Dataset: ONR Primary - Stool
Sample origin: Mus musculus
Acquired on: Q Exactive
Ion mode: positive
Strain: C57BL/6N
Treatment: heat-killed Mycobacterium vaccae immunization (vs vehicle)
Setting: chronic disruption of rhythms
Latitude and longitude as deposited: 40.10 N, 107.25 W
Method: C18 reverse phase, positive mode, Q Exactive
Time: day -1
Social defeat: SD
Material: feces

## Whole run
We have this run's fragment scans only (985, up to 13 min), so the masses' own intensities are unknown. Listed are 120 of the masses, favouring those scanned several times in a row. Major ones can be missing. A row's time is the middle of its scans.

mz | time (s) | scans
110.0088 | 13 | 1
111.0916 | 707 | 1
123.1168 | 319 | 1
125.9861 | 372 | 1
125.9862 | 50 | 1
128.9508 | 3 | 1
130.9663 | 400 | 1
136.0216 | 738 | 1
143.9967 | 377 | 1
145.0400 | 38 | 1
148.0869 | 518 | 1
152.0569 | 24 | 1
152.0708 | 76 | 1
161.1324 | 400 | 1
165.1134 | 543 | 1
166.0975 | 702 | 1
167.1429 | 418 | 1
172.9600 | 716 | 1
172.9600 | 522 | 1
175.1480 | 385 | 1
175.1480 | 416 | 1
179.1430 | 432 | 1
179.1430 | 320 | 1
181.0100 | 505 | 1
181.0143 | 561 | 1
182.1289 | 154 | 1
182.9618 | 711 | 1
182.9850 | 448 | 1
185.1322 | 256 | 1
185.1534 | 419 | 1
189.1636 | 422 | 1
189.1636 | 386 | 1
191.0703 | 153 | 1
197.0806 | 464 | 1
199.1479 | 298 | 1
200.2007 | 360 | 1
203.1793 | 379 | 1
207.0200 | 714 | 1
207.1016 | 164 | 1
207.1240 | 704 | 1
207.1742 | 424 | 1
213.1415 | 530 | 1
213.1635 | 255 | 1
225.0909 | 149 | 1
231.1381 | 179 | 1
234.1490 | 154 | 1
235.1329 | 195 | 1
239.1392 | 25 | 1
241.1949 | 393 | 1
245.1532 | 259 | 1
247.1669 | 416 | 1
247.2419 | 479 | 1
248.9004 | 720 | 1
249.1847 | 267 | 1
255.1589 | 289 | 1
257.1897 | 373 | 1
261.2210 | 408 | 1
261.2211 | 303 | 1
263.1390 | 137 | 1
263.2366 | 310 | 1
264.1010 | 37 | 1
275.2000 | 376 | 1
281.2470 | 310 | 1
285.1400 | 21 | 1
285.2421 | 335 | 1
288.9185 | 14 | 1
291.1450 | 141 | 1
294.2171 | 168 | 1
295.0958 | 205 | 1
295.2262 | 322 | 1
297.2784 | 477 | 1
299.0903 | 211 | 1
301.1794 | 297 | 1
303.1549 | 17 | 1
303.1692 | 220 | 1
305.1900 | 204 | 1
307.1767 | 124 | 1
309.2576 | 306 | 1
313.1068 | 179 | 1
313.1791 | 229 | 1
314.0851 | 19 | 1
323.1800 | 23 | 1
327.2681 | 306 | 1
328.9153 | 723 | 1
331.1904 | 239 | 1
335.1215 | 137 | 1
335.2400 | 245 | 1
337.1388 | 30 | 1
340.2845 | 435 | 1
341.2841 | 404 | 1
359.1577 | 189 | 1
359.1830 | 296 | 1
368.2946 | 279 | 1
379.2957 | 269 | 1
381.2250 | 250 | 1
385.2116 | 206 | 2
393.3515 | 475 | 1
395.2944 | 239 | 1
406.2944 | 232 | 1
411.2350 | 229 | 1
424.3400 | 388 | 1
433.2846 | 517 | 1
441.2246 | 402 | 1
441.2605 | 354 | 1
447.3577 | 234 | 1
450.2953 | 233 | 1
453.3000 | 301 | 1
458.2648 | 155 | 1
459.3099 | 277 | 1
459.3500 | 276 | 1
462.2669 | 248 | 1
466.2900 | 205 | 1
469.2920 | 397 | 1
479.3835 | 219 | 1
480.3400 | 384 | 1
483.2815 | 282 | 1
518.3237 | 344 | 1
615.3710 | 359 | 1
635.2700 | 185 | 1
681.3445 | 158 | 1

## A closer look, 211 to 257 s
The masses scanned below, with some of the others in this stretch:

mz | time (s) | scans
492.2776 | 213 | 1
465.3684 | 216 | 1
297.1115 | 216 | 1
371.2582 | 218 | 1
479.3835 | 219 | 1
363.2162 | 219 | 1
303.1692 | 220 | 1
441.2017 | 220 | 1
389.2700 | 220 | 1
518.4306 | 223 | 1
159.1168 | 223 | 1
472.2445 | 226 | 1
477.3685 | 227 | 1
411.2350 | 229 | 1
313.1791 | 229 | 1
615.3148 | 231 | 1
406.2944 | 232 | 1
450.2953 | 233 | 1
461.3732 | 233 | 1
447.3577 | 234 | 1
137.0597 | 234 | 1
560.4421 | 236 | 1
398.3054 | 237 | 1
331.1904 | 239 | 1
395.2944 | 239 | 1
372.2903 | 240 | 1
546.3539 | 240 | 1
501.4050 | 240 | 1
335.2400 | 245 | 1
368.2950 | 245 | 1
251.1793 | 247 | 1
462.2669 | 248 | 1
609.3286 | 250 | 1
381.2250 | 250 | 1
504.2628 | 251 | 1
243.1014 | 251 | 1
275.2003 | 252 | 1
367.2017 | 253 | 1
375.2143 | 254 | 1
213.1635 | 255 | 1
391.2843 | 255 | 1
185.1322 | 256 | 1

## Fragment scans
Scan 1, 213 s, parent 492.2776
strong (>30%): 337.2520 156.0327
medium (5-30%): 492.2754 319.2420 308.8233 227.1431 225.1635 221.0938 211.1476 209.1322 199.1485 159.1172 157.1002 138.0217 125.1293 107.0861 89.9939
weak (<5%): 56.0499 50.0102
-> Ion C27H42NO5S+, likely [M+H-2H2O]+ of C27H45NO7S; structure open.
Annotated peaks: 56.0499 C3H6N+ | 107.0861 C8H11+ | 138.0217 C3H8NO3S+ | 156.0327 C3H10NO4S+ | 159.1172 C12H15+ | 199.1485 C15H19+ | 209.1322 C16H17+ | 211.1476 C16H19+ | 225.1635 C17H21+ | 227.1431 C16H19O+ | 319.2420 C24H31+ | 337.2520 C24H33O+ | 492.2754 C27H42NO5S+ precursor

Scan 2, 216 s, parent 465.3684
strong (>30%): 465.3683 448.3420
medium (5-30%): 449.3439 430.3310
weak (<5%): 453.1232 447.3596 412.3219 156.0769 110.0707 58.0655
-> Ion C27H49N2O4+, likely [M+H]+ of C27H48N2O4; structure open.
Annotated peaks: 412.3219 C27H42NO2+ | 430.3310 C27H44NO3+ | 448.3420 C27H46NO4+ | 465.3683 C27H49N2O4+ precursor
Ranked candidates for C27H48N2O4 [M+H]+: CC(CCC(=O)NCCCN)C1CCC2C3C(O)C(O)C4CC(O)CCC4(C)C3CCC12C (in silico) 0.15 | CC(CCC(=O)NCCCN)C1C(O)CC2C3C(O)CC4CC(O)CCC4(C)C3CCC21C (in silico) 0.04 | something else 0.81

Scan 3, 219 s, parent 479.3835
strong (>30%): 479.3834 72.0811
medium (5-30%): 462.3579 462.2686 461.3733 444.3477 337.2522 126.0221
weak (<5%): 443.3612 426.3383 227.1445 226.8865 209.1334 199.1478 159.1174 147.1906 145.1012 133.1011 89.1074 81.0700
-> Ion formula C28H51N2O4+; adduct and structure open.
Annotated peaks: 72.0811 C4H10N+ | 89.1074 C4H13N2+ | 133.1011 C10H13+ | 145.1012 C11H13+ | 159.1174 C12H15+ | 199.1478 C15H19+ | 209.1334 C16H17+ | 426.3383 C28H44NO2+ | 444.3477 C28H46NO3+ | 461.3733 C28H49N2O3+ | 462.3579 C28H48NO4+ | 479.3834 C28H51N2O4+ precursor

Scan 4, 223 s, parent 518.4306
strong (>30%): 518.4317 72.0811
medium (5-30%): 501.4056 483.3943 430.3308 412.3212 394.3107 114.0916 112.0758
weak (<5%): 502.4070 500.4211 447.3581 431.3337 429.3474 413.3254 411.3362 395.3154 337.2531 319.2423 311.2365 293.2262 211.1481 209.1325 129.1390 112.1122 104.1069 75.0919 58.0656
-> Ion formula C31H56N3O3+; adduct and structure open. Likely class: Steroids and steroid derivatives.
Annotated peaks: 58.0656 C3H8N+ | 72.0811 C4H10N+ | 112.0758 C6H10NO+ | 112.1122 C7H14N+ | 114.0916 C6H12NO+ | 429.3474 C27H45N2O2+ | 430.3308 C27H44NO3+ | 447.3581 C27H47N2O3+ | 483.3943 C31H51N2O2+ | 501.4056 C31H53N2O3+ | 518.4317 C31H56N3O3+ precursor

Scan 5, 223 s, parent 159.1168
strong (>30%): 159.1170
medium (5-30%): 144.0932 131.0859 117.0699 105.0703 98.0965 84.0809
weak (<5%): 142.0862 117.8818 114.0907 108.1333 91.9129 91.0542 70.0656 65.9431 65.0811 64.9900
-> Mass differences fit C2H4 to 131.0859, C3H6 to 117.0699, C5H8 to 91.0542. Low-mass fragments fit 131.0859 C10H11+, 117.0699 C9H9+, 105.0703 C8H9+, 91.0542 C7H7+.

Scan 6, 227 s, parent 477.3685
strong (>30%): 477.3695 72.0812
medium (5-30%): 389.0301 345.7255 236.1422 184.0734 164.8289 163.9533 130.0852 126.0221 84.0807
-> Ion C28H49N2O4+, likely [M+H]+ of C28H48N2O4; structure open. This scan alone may not settle the call.
Annotated peaks: 72.0812 C4H10N+ | 84.0807 C5H10N+ | 477.3695 C28H49N2O4+ precursor
Ranked candidates for C28H48N2O4 [M+H]+: CC(CCC(=O)NCCCCN)C1CCC2C3C(=O)C(O)C4CC(O)CCC4(C)C3CCC12C (in silico) 0.13 | CC(CCC(=O)NCCCCN)C1CCC2C3C(O)CC4CC(=O)CCC4(C)C3CC(O)C12C (in silico) 0.04 | something else 0.83

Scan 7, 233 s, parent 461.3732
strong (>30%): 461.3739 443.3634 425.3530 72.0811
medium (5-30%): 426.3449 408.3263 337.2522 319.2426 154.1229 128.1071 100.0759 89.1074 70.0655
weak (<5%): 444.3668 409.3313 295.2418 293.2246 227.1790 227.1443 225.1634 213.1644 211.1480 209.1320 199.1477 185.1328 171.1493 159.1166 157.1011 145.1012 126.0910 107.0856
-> [M+H-H2O]+ of C28H50N2O4: Putrescine-CA, CC(CCC(=O)NCCCCN)C1CCC2C3C(O)CC4CC(O)CCC4(C)C3CC(O)C12C, or an isomer much like it.
Annotated peaks: 70.0655 C4H8N+ | 72.0811 C4H10N+ | 89.1074 C4H13N2+ | 100.0759 C5H10NO+ | 126.0910 C7H12NO+ | 128.1071 C7H14NO+ | 154.1229 C9H16NO+ | 159.1166 C12H15+ | 199.1477 C15H19+ | 209.1320 C16H17+ | 213.1644 C16H21+ | 227.1790 C17H23+ | 408.3263 C28H42NO+ | 425.3530 C28H45N2O+ | 443.3634 C28H47N2O2+ | 461.3739 C28H49N2O3+ precursor
Ranked candidates: Putrescine-CA, CC(CCC(=O)NCCCCN)C1CCC2C3C(O)CC4CC(O)CCC4(C)C3CC(O)C12C as [M+H-H2O]+ 0.41 | CC(CCC(=O)NCCCCN)C1CCC2C3CCC4CC(=O)CCC4(C)C3CC(O)C12C as [M+H]+ (in silico) 0.03 | something else 0.56

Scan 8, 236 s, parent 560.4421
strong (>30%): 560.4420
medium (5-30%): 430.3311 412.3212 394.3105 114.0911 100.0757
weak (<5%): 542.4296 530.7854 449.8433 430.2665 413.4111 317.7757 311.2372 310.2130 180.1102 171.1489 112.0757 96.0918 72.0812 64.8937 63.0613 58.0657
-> Best ion formula, uncertain: C33H58N3O4+.
Annotated peaks: 58.0657 C3H8N+ | 72.0812 C4H10N+ | 100.0757 C5H10NO+ | 112.0757 C6H10NO+ | 114.0911 C6H12NO+ | 171.1489 C9H19N2O+ | 310.2130 C16H28N3O3+ | 311.2372 C22H31O+ | 412.3212 C27H42NO2+ | 413.4111 C25H53N2O2+ | 430.3311 C27H44NO3+ | 542.4296 C33H56N3O3+ | 560.4420 C33H58N3O4+ precursor

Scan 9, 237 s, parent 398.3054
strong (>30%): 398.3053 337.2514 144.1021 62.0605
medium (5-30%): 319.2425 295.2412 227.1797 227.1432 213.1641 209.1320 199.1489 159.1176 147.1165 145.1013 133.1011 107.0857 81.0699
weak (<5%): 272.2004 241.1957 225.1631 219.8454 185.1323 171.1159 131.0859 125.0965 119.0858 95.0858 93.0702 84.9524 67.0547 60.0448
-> Ion formula C26H40NO2+; adduct and structure open.
Annotated peaks: 62.0605 C2H8NO+ | 81.0699 C6H9+ | 107.0857 C8H11+ | 119.0858 C9H11+ | 125.0965 C8H13O+ | 131.0859 C10H11+ | 133.1011 C10H13+ | 144.1021 C7H14NO2+ | 145.1013 C11H13+ | 147.1165 C11H15+ | 159.1176 C12H15+ | 185.1323 C14H17+ | 199.1489 C15H19+ | 209.1320 C16H17+ | 213.1641 C16H21+ | 225.1631 C17H21+ | 227.1432 C16H19O+ | 227.1797 C17H23+ | 241.1957 C18H25+ | 295.2412 C22H31+ | 319.2425 C24H31+ | 337.2514 C24H33O+ | 398.3053 C26H40NO2+ precursor

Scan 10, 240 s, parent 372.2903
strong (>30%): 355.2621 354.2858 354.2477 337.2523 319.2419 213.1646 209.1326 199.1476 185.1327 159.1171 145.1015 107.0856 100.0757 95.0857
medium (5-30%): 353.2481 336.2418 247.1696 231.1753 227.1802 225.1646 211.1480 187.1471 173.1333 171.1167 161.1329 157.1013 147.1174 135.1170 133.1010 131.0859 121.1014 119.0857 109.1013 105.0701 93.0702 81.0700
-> Ion formula C24H38NO2+; adduct and structure open. Likely class: Steroids and steroid derivatives.
Annotated peaks: 81.0700 C6H9+ | 93.0702 C7H9+ | 95.0857 C7H11+ | 100.0757 C5H10NO+ | 105.0701 C8H9+ | 107.0856 C8H11+ | 109.1013 C8H13+ | 119.0857 C9H11+ | 121.1014 C9H13+ | 131.0859 C10H11+ | 133.1010 C10H13+ | 135.1170 C10H15+ | 145.1015 C11H13+ | 147.1174 C11H15+ | 157.1013 C12H13+ | 159.1171 C12H15+ | 161.1329 C12H17+ | 171.1167 C13H15+ | 173.1333 C13H17+ | 185.1327 C14H17+ | 199.1476 C15H19+ | 211.1480 C16H19+ | 213.1646 C16H21+ | 225.1646 C17H21+ | 227.1802 C17H23+ | 231.1753 C16H23O+ | 247.1696 C16H23O2+ | 319.2419 C24H31+ | 337.2523 C24H33O+ | 355.2621 C24H35O2+

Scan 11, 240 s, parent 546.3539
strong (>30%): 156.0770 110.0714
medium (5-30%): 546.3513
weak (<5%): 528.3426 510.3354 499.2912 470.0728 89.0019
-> Ion C30H48N3O6+, likely [M+H]+ of C30H47N3O6; structure open.
Annotated peaks: 110.0714 C5H8N3+ | 156.0770 C6H10N3O2+ | 528.3426 C30H46N3O5+ | 546.3513 C30H48N3O6+ precursor
Ranked candidates for C30H47N3O6 [M+H]+: His-CA, CC(CCC(=O)NC(Cc1cnc[nH]1)C(=O)O)C1CCC2C3C(O)CC4CC(O)CCC4(C)C3CC(O)C12C 0.14 | His-bMCA, CC(CCC(=O)NC(Cc1cnc[nH]1)C(=O)O)C1CCC2C3C(O)C(O)C4CC(O)CCC4(C)C3CCC12C (in silico) 0.08 | something else 0.78

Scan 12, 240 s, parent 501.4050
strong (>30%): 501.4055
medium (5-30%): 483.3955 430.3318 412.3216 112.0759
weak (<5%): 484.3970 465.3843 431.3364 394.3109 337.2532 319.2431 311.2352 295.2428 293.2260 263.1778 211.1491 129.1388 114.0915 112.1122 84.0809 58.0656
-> Ion formula C31H53N2O3+; adduct and structure open.
Annotated peaks: 58.0656 C3H8N+ | 84.0809 C5H10N+ | 112.0759 C6H10NO+ | 112.1122 C7H14N+ | 114.0915 C6H12NO+ | 129.1388 C7H17N2+ | 211.1491 C16H19+ | 295.2428 C22H31+ | 412.3216 C27H42NO2+ | 430.3318 C27H44NO3+ | 465.3843 C31H49N2O+ | 483.3955 C31H51N2O2+ | 501.4055 C31H53N2O3+ precursor

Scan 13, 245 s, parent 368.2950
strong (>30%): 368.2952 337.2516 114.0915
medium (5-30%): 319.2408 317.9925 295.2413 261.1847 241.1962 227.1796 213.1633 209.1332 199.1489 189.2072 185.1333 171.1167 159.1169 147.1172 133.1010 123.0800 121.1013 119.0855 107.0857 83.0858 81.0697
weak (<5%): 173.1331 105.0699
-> Best ion formula, uncertain: C25H38NO+.
Annotated peaks: 81.0697 C6H9+ | 83.0858 C6H11+ | 105.0699 C8H9+ | 107.0857 C8H11+ | 114.0915 C6H12NO+ | 119.0855 C9H11+ | 121.1013 C9H13+ | 123.0800 C8H11O+ | 133.1010 C10H13+ | 147.1172 C11H15+ | 159.1169 C12H15+ | 171.1167 C13H15+ | 173.1331 C13H17+ | 185.1333 C14H17+ | 199.1489 C15H19+ | 209.1332 C16H17+ | 213.1633 C16H21+ | 227.1796 C17H23+ | 241.1962 C18H25+ | 295.2413 C22H31+ | 337.2516 C24H33O+ | 368.2952 C25H38NO+ precursor

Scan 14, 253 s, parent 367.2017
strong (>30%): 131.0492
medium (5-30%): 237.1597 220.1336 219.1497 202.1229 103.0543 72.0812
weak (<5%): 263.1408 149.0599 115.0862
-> Ion C22H27N2O3+, likely [M+H]+ of C22H26N2O3; structure open.
Annotated peaks: 72.0812 C4H10N+ | 103.0543 C8H7+ | 131.0492 C9H7O+ | 202.1229 C13H16NO+ | 219.1497 C13H19N2O+ | 220.1336 C13H18NO2+ | 237.1597 C13H21N2O2+
Ranked candidates for C22H26N2O3 [M+H]+: O=C(C=Cc1ccccc1)NCCCCNC(=O)CCc1ccc(O)cc1 (in silico) 0.13 | O=C(C=Cc1ccccc1)NCCCCNC(=O)C(O)Cc1ccccc1 (in silico) 0.05 | something else 0.82

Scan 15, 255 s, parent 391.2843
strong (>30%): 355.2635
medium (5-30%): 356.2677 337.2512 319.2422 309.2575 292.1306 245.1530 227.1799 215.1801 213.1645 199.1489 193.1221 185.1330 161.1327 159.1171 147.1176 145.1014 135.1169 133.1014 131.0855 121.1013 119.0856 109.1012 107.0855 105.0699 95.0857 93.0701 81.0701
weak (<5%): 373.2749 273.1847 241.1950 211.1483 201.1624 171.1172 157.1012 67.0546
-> Putatively cholic acid (C24H40O5, [M+H-H2O]+): CC(CCC(=O)O)C1CCC2C3C(O)CC4CC(O)CCC4(C)C3CC(O)C12C.
Annotated peaks: 67.0546 C5H7+ | 81.0701 C6H9+ | 93.0701 C7H9+ | 95.0857 C7H11+ | 105.0699 C8H9+ | 107.0855 C8H11+ | 109.1012 C8H13+ | 119.0856 C9H11+ | 121.1013 C9H13+ | 131.0855 C10H11+ | 133.1014 C10H13+ | 135.1169 C10H15+ | 145.1014 C11H13+ | 147.1176 C11H15+ | 157.1012 C12H13+ | 159.1171 C12H15+ | 161.1327 C12H17+ | 171.1172 C13H15+ | 185.1330 C14H17+ | 193.1221 C12H17O2+ | 199.1489 C15H19+ | 213.1645 C16H21+ | 215.1801 C16H23+ | 227.1799 C17H23+ | 241.1950 C18H25+ | 245.1530 C16H21O2+ | 309.2575 C23H33+ | 355.2635 C24H35O2+ | 373.2749 C24H37O3+

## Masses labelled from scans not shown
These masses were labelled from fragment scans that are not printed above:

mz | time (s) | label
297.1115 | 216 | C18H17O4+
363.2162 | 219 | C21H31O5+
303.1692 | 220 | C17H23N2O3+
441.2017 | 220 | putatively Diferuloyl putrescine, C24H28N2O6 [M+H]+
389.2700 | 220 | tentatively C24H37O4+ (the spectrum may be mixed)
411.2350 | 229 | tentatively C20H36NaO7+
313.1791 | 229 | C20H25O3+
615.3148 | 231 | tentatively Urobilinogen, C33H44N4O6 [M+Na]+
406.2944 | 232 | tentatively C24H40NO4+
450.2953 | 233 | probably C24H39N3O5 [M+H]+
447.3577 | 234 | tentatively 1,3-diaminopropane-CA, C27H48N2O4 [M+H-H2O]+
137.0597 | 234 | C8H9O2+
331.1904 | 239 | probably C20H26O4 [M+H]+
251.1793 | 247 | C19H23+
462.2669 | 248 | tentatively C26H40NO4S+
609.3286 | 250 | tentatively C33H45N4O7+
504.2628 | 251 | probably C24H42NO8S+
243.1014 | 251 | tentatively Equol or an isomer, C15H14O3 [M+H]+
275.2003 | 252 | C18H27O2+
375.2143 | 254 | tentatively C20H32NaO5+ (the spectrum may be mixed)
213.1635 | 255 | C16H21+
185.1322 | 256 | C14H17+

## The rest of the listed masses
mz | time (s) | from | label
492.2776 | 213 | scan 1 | probably C27H45NO7S [M+H-2H2O]+
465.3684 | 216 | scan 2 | probably C27H48N2O4 [M+H]+
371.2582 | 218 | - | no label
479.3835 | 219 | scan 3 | C28H51N2O4+
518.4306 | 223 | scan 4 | C31H56N3O3+
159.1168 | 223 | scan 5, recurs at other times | no label (perhaps background, or a peak's tail)
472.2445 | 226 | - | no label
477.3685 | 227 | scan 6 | probably C28H48N2O4 [M+H]+
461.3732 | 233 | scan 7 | Putrescine-CA or an isomer, C28H50N2O4 [M+H-H2O]+
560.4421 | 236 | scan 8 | tentatively C33H58N3O4+
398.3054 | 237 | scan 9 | C26H40NO2+
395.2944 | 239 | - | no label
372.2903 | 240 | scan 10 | C24H38NO2+
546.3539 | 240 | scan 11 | probably C30H47N3O6 [M+H]+
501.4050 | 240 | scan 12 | C31H53N2O3+
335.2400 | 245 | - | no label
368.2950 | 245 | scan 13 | tentatively C25H38NO+
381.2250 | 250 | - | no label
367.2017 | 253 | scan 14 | probably C22H26N2O3 [M+H]+
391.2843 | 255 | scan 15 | putatively cholic acid, C24H40O5 [M+H-H2O]+